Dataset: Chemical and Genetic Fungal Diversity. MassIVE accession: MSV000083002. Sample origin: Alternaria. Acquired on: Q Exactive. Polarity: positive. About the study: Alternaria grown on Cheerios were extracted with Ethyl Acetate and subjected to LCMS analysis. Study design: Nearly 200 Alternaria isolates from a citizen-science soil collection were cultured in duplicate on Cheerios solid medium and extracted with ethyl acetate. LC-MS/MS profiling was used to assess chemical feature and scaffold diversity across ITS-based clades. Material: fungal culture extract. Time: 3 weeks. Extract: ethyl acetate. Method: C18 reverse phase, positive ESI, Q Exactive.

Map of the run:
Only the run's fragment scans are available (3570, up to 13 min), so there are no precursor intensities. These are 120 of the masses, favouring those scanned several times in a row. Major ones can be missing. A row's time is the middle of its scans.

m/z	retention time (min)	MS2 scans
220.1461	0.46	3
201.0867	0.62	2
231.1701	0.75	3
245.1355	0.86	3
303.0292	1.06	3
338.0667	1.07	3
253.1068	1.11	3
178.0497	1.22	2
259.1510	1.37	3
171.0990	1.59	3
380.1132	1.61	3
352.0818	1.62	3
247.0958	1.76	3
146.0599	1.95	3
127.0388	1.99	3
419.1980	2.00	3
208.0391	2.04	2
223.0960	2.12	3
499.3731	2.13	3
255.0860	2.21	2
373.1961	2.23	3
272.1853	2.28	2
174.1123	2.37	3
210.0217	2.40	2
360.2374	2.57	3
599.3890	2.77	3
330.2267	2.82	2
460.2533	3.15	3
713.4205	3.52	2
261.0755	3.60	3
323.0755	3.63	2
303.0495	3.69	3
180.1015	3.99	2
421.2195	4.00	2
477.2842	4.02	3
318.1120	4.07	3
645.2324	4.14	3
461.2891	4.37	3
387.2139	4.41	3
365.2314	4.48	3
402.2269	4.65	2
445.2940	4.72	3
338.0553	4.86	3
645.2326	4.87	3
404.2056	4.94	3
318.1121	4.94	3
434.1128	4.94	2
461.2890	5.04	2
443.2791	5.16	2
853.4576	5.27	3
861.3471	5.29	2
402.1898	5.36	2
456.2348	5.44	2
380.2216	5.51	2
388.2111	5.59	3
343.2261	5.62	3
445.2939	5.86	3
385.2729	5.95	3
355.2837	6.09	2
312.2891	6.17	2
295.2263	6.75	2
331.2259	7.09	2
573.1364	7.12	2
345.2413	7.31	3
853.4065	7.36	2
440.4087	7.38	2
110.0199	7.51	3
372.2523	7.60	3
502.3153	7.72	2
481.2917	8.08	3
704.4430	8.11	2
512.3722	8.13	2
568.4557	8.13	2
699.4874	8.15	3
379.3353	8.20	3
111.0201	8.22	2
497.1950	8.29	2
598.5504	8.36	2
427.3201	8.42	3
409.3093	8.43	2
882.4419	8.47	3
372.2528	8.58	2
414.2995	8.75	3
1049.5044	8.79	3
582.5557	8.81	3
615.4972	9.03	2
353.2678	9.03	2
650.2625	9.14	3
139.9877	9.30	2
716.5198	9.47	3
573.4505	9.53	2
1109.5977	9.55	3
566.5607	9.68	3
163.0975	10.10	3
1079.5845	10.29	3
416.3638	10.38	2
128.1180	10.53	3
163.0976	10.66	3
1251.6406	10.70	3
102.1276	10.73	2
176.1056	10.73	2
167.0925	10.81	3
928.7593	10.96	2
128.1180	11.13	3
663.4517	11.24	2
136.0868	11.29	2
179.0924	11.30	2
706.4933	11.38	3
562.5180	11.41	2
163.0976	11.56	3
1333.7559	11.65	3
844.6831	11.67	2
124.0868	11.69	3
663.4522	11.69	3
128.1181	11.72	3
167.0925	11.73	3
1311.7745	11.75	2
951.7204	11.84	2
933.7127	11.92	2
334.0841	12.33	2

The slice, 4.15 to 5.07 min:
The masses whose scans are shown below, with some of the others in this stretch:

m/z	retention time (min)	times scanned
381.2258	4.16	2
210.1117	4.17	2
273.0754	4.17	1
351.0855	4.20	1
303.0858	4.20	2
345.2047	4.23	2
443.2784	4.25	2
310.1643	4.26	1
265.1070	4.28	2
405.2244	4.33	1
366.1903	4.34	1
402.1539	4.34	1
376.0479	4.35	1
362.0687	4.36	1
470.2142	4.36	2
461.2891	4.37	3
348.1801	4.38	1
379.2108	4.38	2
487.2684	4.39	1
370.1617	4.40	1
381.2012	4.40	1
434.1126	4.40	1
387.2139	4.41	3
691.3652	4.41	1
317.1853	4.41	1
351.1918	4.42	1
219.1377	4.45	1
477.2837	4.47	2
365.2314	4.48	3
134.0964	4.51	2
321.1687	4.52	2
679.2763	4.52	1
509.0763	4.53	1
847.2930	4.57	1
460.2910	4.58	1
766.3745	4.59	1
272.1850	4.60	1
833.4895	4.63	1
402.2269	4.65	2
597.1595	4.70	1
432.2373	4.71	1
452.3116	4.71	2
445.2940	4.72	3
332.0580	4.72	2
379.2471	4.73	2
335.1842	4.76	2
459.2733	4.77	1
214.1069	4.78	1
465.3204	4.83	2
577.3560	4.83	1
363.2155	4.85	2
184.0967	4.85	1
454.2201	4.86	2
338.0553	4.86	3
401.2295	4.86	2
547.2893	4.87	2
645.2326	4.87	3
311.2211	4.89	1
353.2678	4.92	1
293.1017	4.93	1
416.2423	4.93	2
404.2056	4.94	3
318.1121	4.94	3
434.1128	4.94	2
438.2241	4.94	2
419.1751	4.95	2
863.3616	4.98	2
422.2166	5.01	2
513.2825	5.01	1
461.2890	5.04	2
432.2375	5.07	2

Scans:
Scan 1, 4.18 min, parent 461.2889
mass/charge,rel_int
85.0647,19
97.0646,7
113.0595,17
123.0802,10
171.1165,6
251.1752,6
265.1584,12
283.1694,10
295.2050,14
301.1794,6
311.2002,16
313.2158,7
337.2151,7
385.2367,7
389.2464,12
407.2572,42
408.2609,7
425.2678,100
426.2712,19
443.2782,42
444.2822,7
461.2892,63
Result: Ion C27H41O6+, likely [M+H]+ of C27H40O6; structure open.
Peak assignments:
- 85.0647 C5H9O+
- 97.0646 C6H9O+
- 113.0595 C6H9O2+
- 123.0802 C8H11O+
- 171.1165 C13H15+
- 283.1694 C19H23O2+
- 295.2050 C21H27O+
- 301.1794 C19H25O3+
- 311.2002 C21H27O2+
- 313.2158 C21H29O2+
- 385.2367 C24H33O4+
- 389.2464 C27H33O2+
- 407.2572 C27H35O3+
- 425.2678 C27H37O4+
- 443.2782 C27H39O5+
- 461.2892 precursor

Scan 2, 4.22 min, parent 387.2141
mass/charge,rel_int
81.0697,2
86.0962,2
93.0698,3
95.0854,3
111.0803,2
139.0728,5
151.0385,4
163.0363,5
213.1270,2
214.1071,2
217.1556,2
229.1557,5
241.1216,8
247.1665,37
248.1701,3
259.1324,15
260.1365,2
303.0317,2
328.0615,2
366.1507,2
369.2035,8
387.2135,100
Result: Ion C21H32NaO5+, likely [M+Na]+ of C21H32O5; structure open. Likely class: Prenol lipids.
Peak assignments:
- 81.0697 C6H9+
- 93.0698 C7H9+
- 95.0854 C7H11+
- 111.0803 C7H11O+
- 139.0728 C6H12NaO2+
- 151.0385 C8H7O3+
- 163.0363 C7H8NaO3+
- 213.1270 C15H17O+
- 217.1556 C13H22NaO+
- 229.1557 C14H22NaO+
- 247.1665 C14H24NaO2+
- 259.1324 C16H19O3+
- 369.2035 C21H30NaO4+
- 387.2135 precursor

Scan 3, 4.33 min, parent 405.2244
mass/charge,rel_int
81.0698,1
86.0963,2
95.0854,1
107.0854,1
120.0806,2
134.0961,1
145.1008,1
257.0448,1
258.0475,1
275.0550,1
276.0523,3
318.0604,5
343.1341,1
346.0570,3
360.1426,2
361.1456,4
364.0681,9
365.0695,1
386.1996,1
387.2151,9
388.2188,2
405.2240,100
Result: Losses from the precursor: H2O to 387.2151. By mass alone: 145.1008 C11H13+, 134.0961 C9H12N+, 120.0806 C8H10N+, 107.0854 C8H11+, 95.0854 C7H11+, 86.0963 C5H12N+, 81.0698 C6H9+. Often a marker: 120.0806 (phenylalanine immonium), 86.0963 (leucine or isoleucine immonium); isomers are possible.

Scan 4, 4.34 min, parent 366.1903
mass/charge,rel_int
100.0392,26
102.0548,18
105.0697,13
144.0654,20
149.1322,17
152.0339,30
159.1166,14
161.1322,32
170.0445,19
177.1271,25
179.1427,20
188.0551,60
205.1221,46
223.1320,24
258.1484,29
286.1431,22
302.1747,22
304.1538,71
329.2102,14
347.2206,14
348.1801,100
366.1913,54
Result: Ion C19H28NO6+, likely [M+H]+ of C19H27NO6; structure open.
Peak assignments:
- 100.0392 C4H6NO2+
- 102.0548 C4H8NO2+
- 105.0697 C8H9+
- 144.0654 C6H10NO3+
- 149.1322 C11H17+
- 152.0339 C7H6NO3+
- 159.1166 C12H15+
- 161.1322 C12H17+
- 170.0445 C7H8NO4+
- 177.1271 C12H17O+
- 179.1427 C12H19O+
- 188.0551 C7H10NO5+
- 205.1221 C13H17O2+
- 223.1320 C13H19O3+
- 258.1484 C16H20NO2+
- 286.1431 C17H20NO3+
- 302.1747 C18H24NO3+
- 304.1538 C17H22NO4+
- 348.1801 C19H26NO5+
- 366.1913 precursor

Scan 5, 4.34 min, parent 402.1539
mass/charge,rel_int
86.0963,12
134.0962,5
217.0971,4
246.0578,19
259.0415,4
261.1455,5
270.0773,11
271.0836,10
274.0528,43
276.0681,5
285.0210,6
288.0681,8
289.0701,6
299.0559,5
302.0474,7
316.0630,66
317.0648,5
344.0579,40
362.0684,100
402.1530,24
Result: Tentative composition C21H24NO7+. A better scan would help confirm this. Much of the strong signal is not assigned to this ion.

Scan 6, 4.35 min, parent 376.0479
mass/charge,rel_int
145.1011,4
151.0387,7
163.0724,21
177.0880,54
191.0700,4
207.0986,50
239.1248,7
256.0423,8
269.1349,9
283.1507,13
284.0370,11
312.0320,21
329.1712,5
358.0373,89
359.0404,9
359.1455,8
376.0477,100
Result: Ranked ion formulas (unconfirmed): C12H19NNaO7S2+ 0.16. Losses from the precursor: H2O to 358.0373, CH2O2 + H2O to 312.0320.

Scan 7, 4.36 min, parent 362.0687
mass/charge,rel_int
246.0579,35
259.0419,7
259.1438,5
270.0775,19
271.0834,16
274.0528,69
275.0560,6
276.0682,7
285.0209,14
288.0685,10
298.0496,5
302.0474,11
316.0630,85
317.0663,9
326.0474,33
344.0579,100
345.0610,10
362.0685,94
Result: Probably not a sample metabolite as such: iron adduct ion, FeC16H20NO5+.

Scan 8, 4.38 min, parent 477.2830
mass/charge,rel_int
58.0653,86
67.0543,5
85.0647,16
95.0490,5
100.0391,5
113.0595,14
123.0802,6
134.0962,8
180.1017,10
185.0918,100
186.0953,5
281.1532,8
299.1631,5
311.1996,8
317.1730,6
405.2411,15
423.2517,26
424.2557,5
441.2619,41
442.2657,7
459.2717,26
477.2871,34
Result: Composition C27H41O7+; not identified further. A better scan would help confirm this. Much of the strong signal is not assigned to this ion.

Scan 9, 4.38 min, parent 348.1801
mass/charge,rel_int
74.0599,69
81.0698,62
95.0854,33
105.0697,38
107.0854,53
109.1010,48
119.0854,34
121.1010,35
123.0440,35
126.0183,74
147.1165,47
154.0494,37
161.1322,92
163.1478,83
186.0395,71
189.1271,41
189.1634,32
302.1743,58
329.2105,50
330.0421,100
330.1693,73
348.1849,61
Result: Comes out with scan 4, and the two masses fit one molecule, C19H27NO6, as [M+H]+ there and [M+H-H2O]+ here. Without that clue: Losses from the precursor: H2O to 330.1693, CH2O2 to 302.1743. By mass alone: 163.1478 C12H19+, 161.1322 C12H17+, 154.0494 C7H8NO3+, 147.1165 C11H15+, 126.0183 C5H4NO3+, 123.0440 C7H7O2+, 121.1010 C9H13+, 119.0854 C9H11+, 109.1010 C8H13+, 107.0854 C8H11+, 105.0697 C8H9+, 95.0854 C7H11+, 81.0698 C6H9+, 74.0599 C3H8NO+.

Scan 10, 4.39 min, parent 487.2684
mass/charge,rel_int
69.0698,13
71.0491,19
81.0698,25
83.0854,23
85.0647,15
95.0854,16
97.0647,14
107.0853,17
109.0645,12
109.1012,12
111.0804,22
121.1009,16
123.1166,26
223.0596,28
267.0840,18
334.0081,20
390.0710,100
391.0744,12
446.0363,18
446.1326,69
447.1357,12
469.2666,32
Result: Composition C28H39O7+; not identified further. A better scan would help confirm this.
Peak assignments:
- 69.0698 C5H9+
- 71.0491 C4H7O+
- 81.0698 C6H9+
- 83.0854 C6H11+
- 85.0647 C5H9O+
- 95.0854 C7H11+
- 97.0647 C6H9O+
- 107.0853 C8H11+
- 109.0645 C7H9O+
- 109.1012 C8H13+
- 111.0804 C7H11O+
- 121.1009 C9H13+
- 123.1166 C9H15+
- 223.0596 C11H11O5+

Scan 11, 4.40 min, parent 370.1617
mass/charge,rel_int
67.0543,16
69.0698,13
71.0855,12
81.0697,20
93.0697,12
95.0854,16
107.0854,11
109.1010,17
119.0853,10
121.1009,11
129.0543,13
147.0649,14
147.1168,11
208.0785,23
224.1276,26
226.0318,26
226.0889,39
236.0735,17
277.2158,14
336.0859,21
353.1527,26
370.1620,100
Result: Ion C19H25NNaO5+, likely [M+Na]+ of C19H25NO5; structure open. This ion alone may not settle the call.
Peak assignments:
- 67.0543 C5H7+
- 69.0698 C5H9+
- 71.0855 C5H11+
- 81.0697 C6H9+
- 93.0697 C7H9+
- 95.0854 C7H11+
- 107.0854 C8H11+
- 109.1010 C8H13+
- 119.0853 C9H11+
- 121.1009 C9H13+
- 129.0543 C6H9O3+
- 147.0649 C6H11O4+
- 147.1168 C11H15+
- 224.1276 C12H18NO3+
- 370.1620 precursor

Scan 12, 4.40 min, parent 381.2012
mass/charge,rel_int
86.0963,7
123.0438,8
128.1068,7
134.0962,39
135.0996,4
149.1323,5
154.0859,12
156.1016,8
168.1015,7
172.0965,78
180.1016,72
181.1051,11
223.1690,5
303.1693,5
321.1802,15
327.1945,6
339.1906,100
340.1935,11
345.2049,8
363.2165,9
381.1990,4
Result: Tentative composition C19H29N2O6+. A better scan would help confirm this.
Peak assignments:
- 86.0963 C5H12N+
- 123.0438 C7H7O2+
- 128.1068 C7H14NO+
- 134.0962 C9H12N+
- 149.1323 C11H17+
- 154.0859 C8H12NO2+
- 156.1016 C8H14NO2+
- 168.1015 C9H14NO2+
- 172.0965 C8H14NO3+
- 180.1016 C10H14NO2+
- 223.1690 C14H23O2+
- 303.1693 C17H23N2O3+
- 321.1802 C17H25N2O4+
- 339.1906 C17H27N2O5+
- 381.1990 precursor

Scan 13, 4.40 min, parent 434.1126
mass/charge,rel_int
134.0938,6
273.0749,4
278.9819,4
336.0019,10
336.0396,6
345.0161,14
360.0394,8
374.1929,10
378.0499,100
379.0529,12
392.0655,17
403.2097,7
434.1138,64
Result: Ranked ion formulas (unconfirmed): C17H26NO8P2+ 0.37. Losses from the precursor: C3H6 to 392.0655, C4H8 to 378.0499.

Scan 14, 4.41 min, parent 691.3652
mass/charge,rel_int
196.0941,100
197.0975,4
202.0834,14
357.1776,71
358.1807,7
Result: Tentative composition C36H52N4NaO8+. Likely class: Carboxylic acids and derivatives.
Peak assignments:
- 196.0941 C8H15NNaO3+
- 202.0834 C10H13NNaO2+
- 357.1776 C18H26N2NaO4+

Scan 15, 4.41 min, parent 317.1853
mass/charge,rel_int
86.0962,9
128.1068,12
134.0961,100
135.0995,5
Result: Tentative composition C18H25N2O3+. Likely class: Carboxylic acids and derivatives.
Peak assignments:
- 86.0962 C5H12N+
- 128.1068 C7H14NO+
- 134.0961 C9H12N+
Chance of each structure for C18H26N2O4 [M+H-H2O]+:
- Simplicilliumtide H, CCC(C)C(NC(C)=O)C(=O)N(C)C(Cc1ccccc1)C(=O)O (34%)
- CC(=O)NC(CC(C)C)C(=O)N(C)C(Cc1ccccc1)C(=O)O (in silico) (6%)
- none of these (60%)

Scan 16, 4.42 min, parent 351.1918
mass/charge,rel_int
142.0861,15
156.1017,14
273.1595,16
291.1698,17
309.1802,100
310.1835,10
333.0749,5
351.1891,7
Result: Ranked ion formulas (unconfirmed): C18H27N2O5+ 0.10. Losses from the precursor: C2H4O2 to 291.1698. By mass alone: 156.1017 C8H14NO2+, 142.0861 C7H12NO2+.

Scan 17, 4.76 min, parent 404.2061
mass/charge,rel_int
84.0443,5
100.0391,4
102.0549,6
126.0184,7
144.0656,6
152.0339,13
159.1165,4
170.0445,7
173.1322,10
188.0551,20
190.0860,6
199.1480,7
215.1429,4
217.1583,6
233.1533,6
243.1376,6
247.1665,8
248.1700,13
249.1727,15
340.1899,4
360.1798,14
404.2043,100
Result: Ion C22H30NO6+, likely [M+H]+ of C22H29NO6; structure open.
Peak assignments:
- 84.0443 C4H6NO+
- 100.0391 C4H6NO2+
- 102.0549 C4H8NO2+
- 126.0184 C5H4NO3+
- 144.0656 C6H10NO3+
- 152.0339 C7H6NO3+
- 159.1165 C12H15+
- 170.0445 C7H8NO4+
- 173.1322 C13H17+
- 188.0551 C7H10NO5+
- 190.0860 C11H12NO2+
- 199.1480 C15H19+
- 215.1429 C15H19O+
- 217.1583 C15H21O+
- 233.1533 C15H21O2+
- 243.1376 C16H19O2+
- 249.1727 C15H23NO2+•
- 340.1899 C21H26NO3+
- 360.1798 C20H26NO5+
- 404.2043 precursor

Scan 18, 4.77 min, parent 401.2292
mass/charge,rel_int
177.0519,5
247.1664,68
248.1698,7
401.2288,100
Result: Ion C22H34NaO5+, likely [M+Na]+ of C22H34O5; structure open. Likely class: Prenol lipids.
Peak assignments:
- 177.0519 C8H10NaO3+
- 247.1664 C14H24NaO2+
- 401.2288 precursor
Chance of each structure for C22H34O5 [M+Na]+:
- Tricycloalternarene 7b, COC1CCC2=C(CC3C(C(C)CCC(O)C(C)(C)O)=CCC3(C)O2)C1=O (9%)
- Tricycloalternarene 7a, COC1CCC(=O)C2=C1OC1(C)CC=C(C(C)CCC(O)C(C)(C)O)C1C2 (7%)
- none of these (84%)

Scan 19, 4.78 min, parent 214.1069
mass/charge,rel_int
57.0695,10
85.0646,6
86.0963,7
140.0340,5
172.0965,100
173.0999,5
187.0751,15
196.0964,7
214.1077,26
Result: Composition C10H16NO4+; not identified further. Possibly formed in the source.
Peak assignments:
- 57.0695 C4H9+
- 85.0646 C5H9O+
- 86.0963 C5H12N+
- 140.0340 C6H6NO3+
- 172.0965 C8H14NO3+
- 196.0964 C10H14NO3+
- 214.1077 precursor

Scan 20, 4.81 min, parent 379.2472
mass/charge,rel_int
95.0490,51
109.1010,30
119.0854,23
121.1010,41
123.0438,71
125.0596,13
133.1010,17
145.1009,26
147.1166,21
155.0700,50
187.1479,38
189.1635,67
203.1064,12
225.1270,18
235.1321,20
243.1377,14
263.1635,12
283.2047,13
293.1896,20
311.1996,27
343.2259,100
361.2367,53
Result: Composition C22H35O5+; not identified further. Likely class: Prenol lipids.
Peak assignments:
- 95.0490 C6H7O+
- 109.1010 C8H13+
- 119.0854 C9H11+
- 121.1010 C9H13+
- 123.0438 C7H7O2+
- 125.0596 C7H9O2+
- 133.1010 C10H13+
- 145.1009 C11H13+
- 147.1166 C11H15+
- 155.0700 C8H11O3+
- 187.1479 C14H19+
- 189.1635 C14H21+
- 203.1064 C13H15O2+
- 235.1321 C14H19O3+
- 263.1635 C16H23O3+
- 283.2047 C20H27O+
- 293.1896 C21H25O+
- 311.1996 C21H27O2+
- 343.2259 C22H31O3+
- 361.2367 C22H33O4+

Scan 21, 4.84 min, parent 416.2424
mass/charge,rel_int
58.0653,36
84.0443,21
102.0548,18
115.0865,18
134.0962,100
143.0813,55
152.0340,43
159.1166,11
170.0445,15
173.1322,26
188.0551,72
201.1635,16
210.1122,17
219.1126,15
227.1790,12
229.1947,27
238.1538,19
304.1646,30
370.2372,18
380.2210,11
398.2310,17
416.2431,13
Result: Ion C24H34NO5+, likely [M+H]+ of C24H33NO5; structure open.
Peak assignments:
- 58.0653 C3H8N+
- 84.0443 C4H6NO+
- 102.0548 C4H8NO2+
- 134.0962 C9H12N+
- 152.0340 C7H6NO3+
- 159.1166 C12H15+
- 170.0445 C7H8NO4+
- 173.1322 C13H17+
- 188.0551 C7H10NO5+
- 201.1635 C15H21+
- 210.1122 C11H16NO3+
- 227.1790 C17H23+
- 229.1947 C17H25+
- 370.2372 C23H32NO3+
- 380.2210 C24H30NO3+
- 398.2310 C24H32NO4+
- 416.2431 precursor

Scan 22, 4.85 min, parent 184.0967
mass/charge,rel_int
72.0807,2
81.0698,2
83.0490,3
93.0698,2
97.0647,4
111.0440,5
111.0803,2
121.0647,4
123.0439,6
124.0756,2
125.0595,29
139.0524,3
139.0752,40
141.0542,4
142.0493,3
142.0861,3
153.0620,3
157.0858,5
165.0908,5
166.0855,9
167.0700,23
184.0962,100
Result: Ion C9H14NO3+, likely [M+H]+ of C9H13NO3; structure open.
Peak assignments:
- 72.0807 C4H10N+
- 81.0698 C6H9+
- 83.0490 C5H7O+
- 93.0698 C7H9+
- 97.0647 C6H9O+
- 111.0440 C6H7O2+
- 111.0803 C7H11O+
- 121.0647 C8H9O+
- 123.0439 C7H7O2+
- 124.0756 C7H10NO+
- 125.0595 C7H9O2+
- 139.0752 C8H11O2+
- 141.0542 C7H9O3+
- 142.0493 C6H8NO3+
- 142.0861 C7H12NO2+
- 157.0858 C8H13O3+
- 166.0855 C9H12NO2+
- 167.0700 C9H11O3+
- 184.0962 precursor
Chance of each structure for C9H13NO3 [M+H]+:
- 3-Aipta, CC(=O)C1=C(O)C(C(C)C)NC1=O (15%)
- none of these (85%)

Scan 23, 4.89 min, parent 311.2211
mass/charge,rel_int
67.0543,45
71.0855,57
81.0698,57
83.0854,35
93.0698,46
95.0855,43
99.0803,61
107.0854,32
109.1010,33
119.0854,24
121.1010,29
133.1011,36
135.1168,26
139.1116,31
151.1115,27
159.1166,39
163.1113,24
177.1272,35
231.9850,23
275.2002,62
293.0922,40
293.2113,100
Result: Composition C18H31O4+; not identified further.
Peak assignments:
- 67.0543 C5H7+
- 71.0855 C5H11+
- 81.0698 C6H9+
- 83.0854 C6H11+
- 93.0698 C7H9+
- 95.0855 C7H11+
- 99.0803 C6H11O+
- 107.0854 C8H11+
- 109.1010 C8H13+
- 119.0854 C9H11+
- 121.1010 C9H13+
- 133.1011 C10H13+
- 135.1168 C10H15+
- 139.1116 C9H15O+
- 151.1115 C10H15O+
- 159.1166 C12H15+
- 163.1113 C11H15O+
- 177.1272 C12H17O+
- 275.2002 C18H27O2+
- 293.2113 C18H29O3+

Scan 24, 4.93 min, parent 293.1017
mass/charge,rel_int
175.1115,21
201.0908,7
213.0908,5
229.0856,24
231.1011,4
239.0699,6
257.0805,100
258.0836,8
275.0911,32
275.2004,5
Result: [M+H]+ of C15H16O6. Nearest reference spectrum Altenuene, c1(O)cc(OC)cc2c1C(=O)OC1(C)CC(O)C(O)C=C21; the fit is partial, so an isomer is as likely.
Peak assignments:
- 201.0908 C13H13O2+
- 213.0908 C14H13O2+
- 229.0856 C14H13O3+
- 231.1011 C14H15O3+
- 239.0699 C15H11O3+
- 257.0805 C15H13O4+
- 275.0911 C15H15O5+

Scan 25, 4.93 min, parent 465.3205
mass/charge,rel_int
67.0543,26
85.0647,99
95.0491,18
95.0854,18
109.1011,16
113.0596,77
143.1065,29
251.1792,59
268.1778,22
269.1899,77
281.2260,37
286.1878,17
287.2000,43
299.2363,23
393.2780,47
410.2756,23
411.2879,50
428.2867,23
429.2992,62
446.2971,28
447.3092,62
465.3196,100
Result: Composition C27H45O6+; not identified further.
Peak assignments:
- 67.0543 C5H7+
- 85.0647 C5H9O+
- 95.0491 C6H7O+
- 95.0854 C7H11+
- 109.1011 C8H13+
- 113.0596 C6H9O2+
- 143.1065 C8H15O2+
- 251.1792 C19H23+
- 287.2000 C19H27O2+
- 299.2363 C21H31O+
- 393.2780 C27H37O2+
- 411.2879 C27H39O3+
- 429.2992 C27H41O4+
- 447.3092 C27H43O5+
- 465.3196 precursor

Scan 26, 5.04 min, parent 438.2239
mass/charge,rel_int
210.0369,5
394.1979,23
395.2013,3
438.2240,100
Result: Ion C24H33NNaO5+, likely [M+Na]+ of C24H33NO5; structure open.
Peak assignments:
- 210.0369 C7H9NNaO5+
- 394.1979 C22H29NNaO4+
- 438.2240 precursor

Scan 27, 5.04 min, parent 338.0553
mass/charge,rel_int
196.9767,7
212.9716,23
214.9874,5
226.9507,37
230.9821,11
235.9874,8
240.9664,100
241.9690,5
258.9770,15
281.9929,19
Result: Likely inorganic or metal-containing ion.

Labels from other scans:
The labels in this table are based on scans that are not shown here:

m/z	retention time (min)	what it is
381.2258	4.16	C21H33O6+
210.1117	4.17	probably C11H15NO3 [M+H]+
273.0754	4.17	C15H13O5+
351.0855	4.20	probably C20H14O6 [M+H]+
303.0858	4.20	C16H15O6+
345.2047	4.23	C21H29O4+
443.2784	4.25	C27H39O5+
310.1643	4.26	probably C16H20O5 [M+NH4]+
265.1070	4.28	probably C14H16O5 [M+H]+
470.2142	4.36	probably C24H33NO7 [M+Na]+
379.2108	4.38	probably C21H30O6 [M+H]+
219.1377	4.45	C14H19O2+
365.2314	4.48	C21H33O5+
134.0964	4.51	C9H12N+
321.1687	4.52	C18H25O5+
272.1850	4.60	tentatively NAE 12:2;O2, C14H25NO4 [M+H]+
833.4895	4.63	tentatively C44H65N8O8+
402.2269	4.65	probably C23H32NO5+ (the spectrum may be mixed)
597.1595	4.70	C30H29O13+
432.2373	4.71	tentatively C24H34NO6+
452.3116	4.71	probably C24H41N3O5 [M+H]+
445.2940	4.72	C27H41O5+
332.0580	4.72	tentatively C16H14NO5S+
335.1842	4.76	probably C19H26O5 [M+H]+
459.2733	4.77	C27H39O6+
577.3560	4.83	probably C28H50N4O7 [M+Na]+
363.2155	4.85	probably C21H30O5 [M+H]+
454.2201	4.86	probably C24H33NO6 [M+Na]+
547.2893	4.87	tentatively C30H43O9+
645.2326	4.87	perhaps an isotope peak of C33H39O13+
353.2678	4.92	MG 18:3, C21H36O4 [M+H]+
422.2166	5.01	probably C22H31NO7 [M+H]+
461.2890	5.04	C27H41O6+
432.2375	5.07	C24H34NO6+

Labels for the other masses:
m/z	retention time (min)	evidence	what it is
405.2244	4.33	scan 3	unassigned
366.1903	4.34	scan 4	probably C19H27NO6 [M+H]+
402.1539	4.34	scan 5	tentatively C21H24NO7+ (the spectrum may be mixed)
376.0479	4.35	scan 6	unassigned
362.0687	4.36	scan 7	probably an iron adduct ion
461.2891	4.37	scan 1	probably C27H40O6 [M+H]+
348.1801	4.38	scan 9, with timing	probably [M+H-H2O]+ of the molecule that gives 366.1903 (C19H27NO6)
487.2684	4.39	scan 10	probably C28H39O7+
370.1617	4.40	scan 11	probably C19H25NO5 [M+Na]+
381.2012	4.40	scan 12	tentatively C19H29N2O6+
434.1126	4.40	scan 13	unassigned
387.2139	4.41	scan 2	probably C21H32O5 [M+Na]+
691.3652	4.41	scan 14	tentatively C36H52N4NaO8+
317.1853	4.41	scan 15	tentatively C18H25N2O3+
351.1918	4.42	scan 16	unassigned
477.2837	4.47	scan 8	probably C27H41O7+ (the spectrum may be mixed)
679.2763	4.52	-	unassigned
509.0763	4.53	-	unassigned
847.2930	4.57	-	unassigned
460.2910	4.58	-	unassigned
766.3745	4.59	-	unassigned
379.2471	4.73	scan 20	C22H35O5+
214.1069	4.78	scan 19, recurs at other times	C10H16NO4+ (perhaps background, or a peak's tail)
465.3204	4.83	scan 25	C27H45O6+
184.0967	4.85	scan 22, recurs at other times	probably C9H13NO3 [M+H]+ (perhaps background, or a peak's tail)
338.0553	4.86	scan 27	probably an inorganic or metal-containing ion
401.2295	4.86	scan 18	probably C22H34O5 [M+Na]+
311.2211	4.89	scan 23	C18H31O4+
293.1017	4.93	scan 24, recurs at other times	tentatively Altenuene or an isomer, C15H16O6 [M+H]+ (perhaps background, or a peak's tail)
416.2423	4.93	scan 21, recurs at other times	probably C24H33NO5 [M+H]+ (perhaps background, or a peak's tail)
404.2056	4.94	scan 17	probably C22H29NO6 [M+H]+
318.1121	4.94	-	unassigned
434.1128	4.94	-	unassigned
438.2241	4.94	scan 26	probably C24H33NO5 [M+Na]+
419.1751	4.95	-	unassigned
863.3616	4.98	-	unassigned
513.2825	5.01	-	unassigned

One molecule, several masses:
- At 4.34 min, 2 masses probably come from one molecule, C19H27NO6: 366.1903 [M+H]+ and 348.1801 [M+H-H2O]+.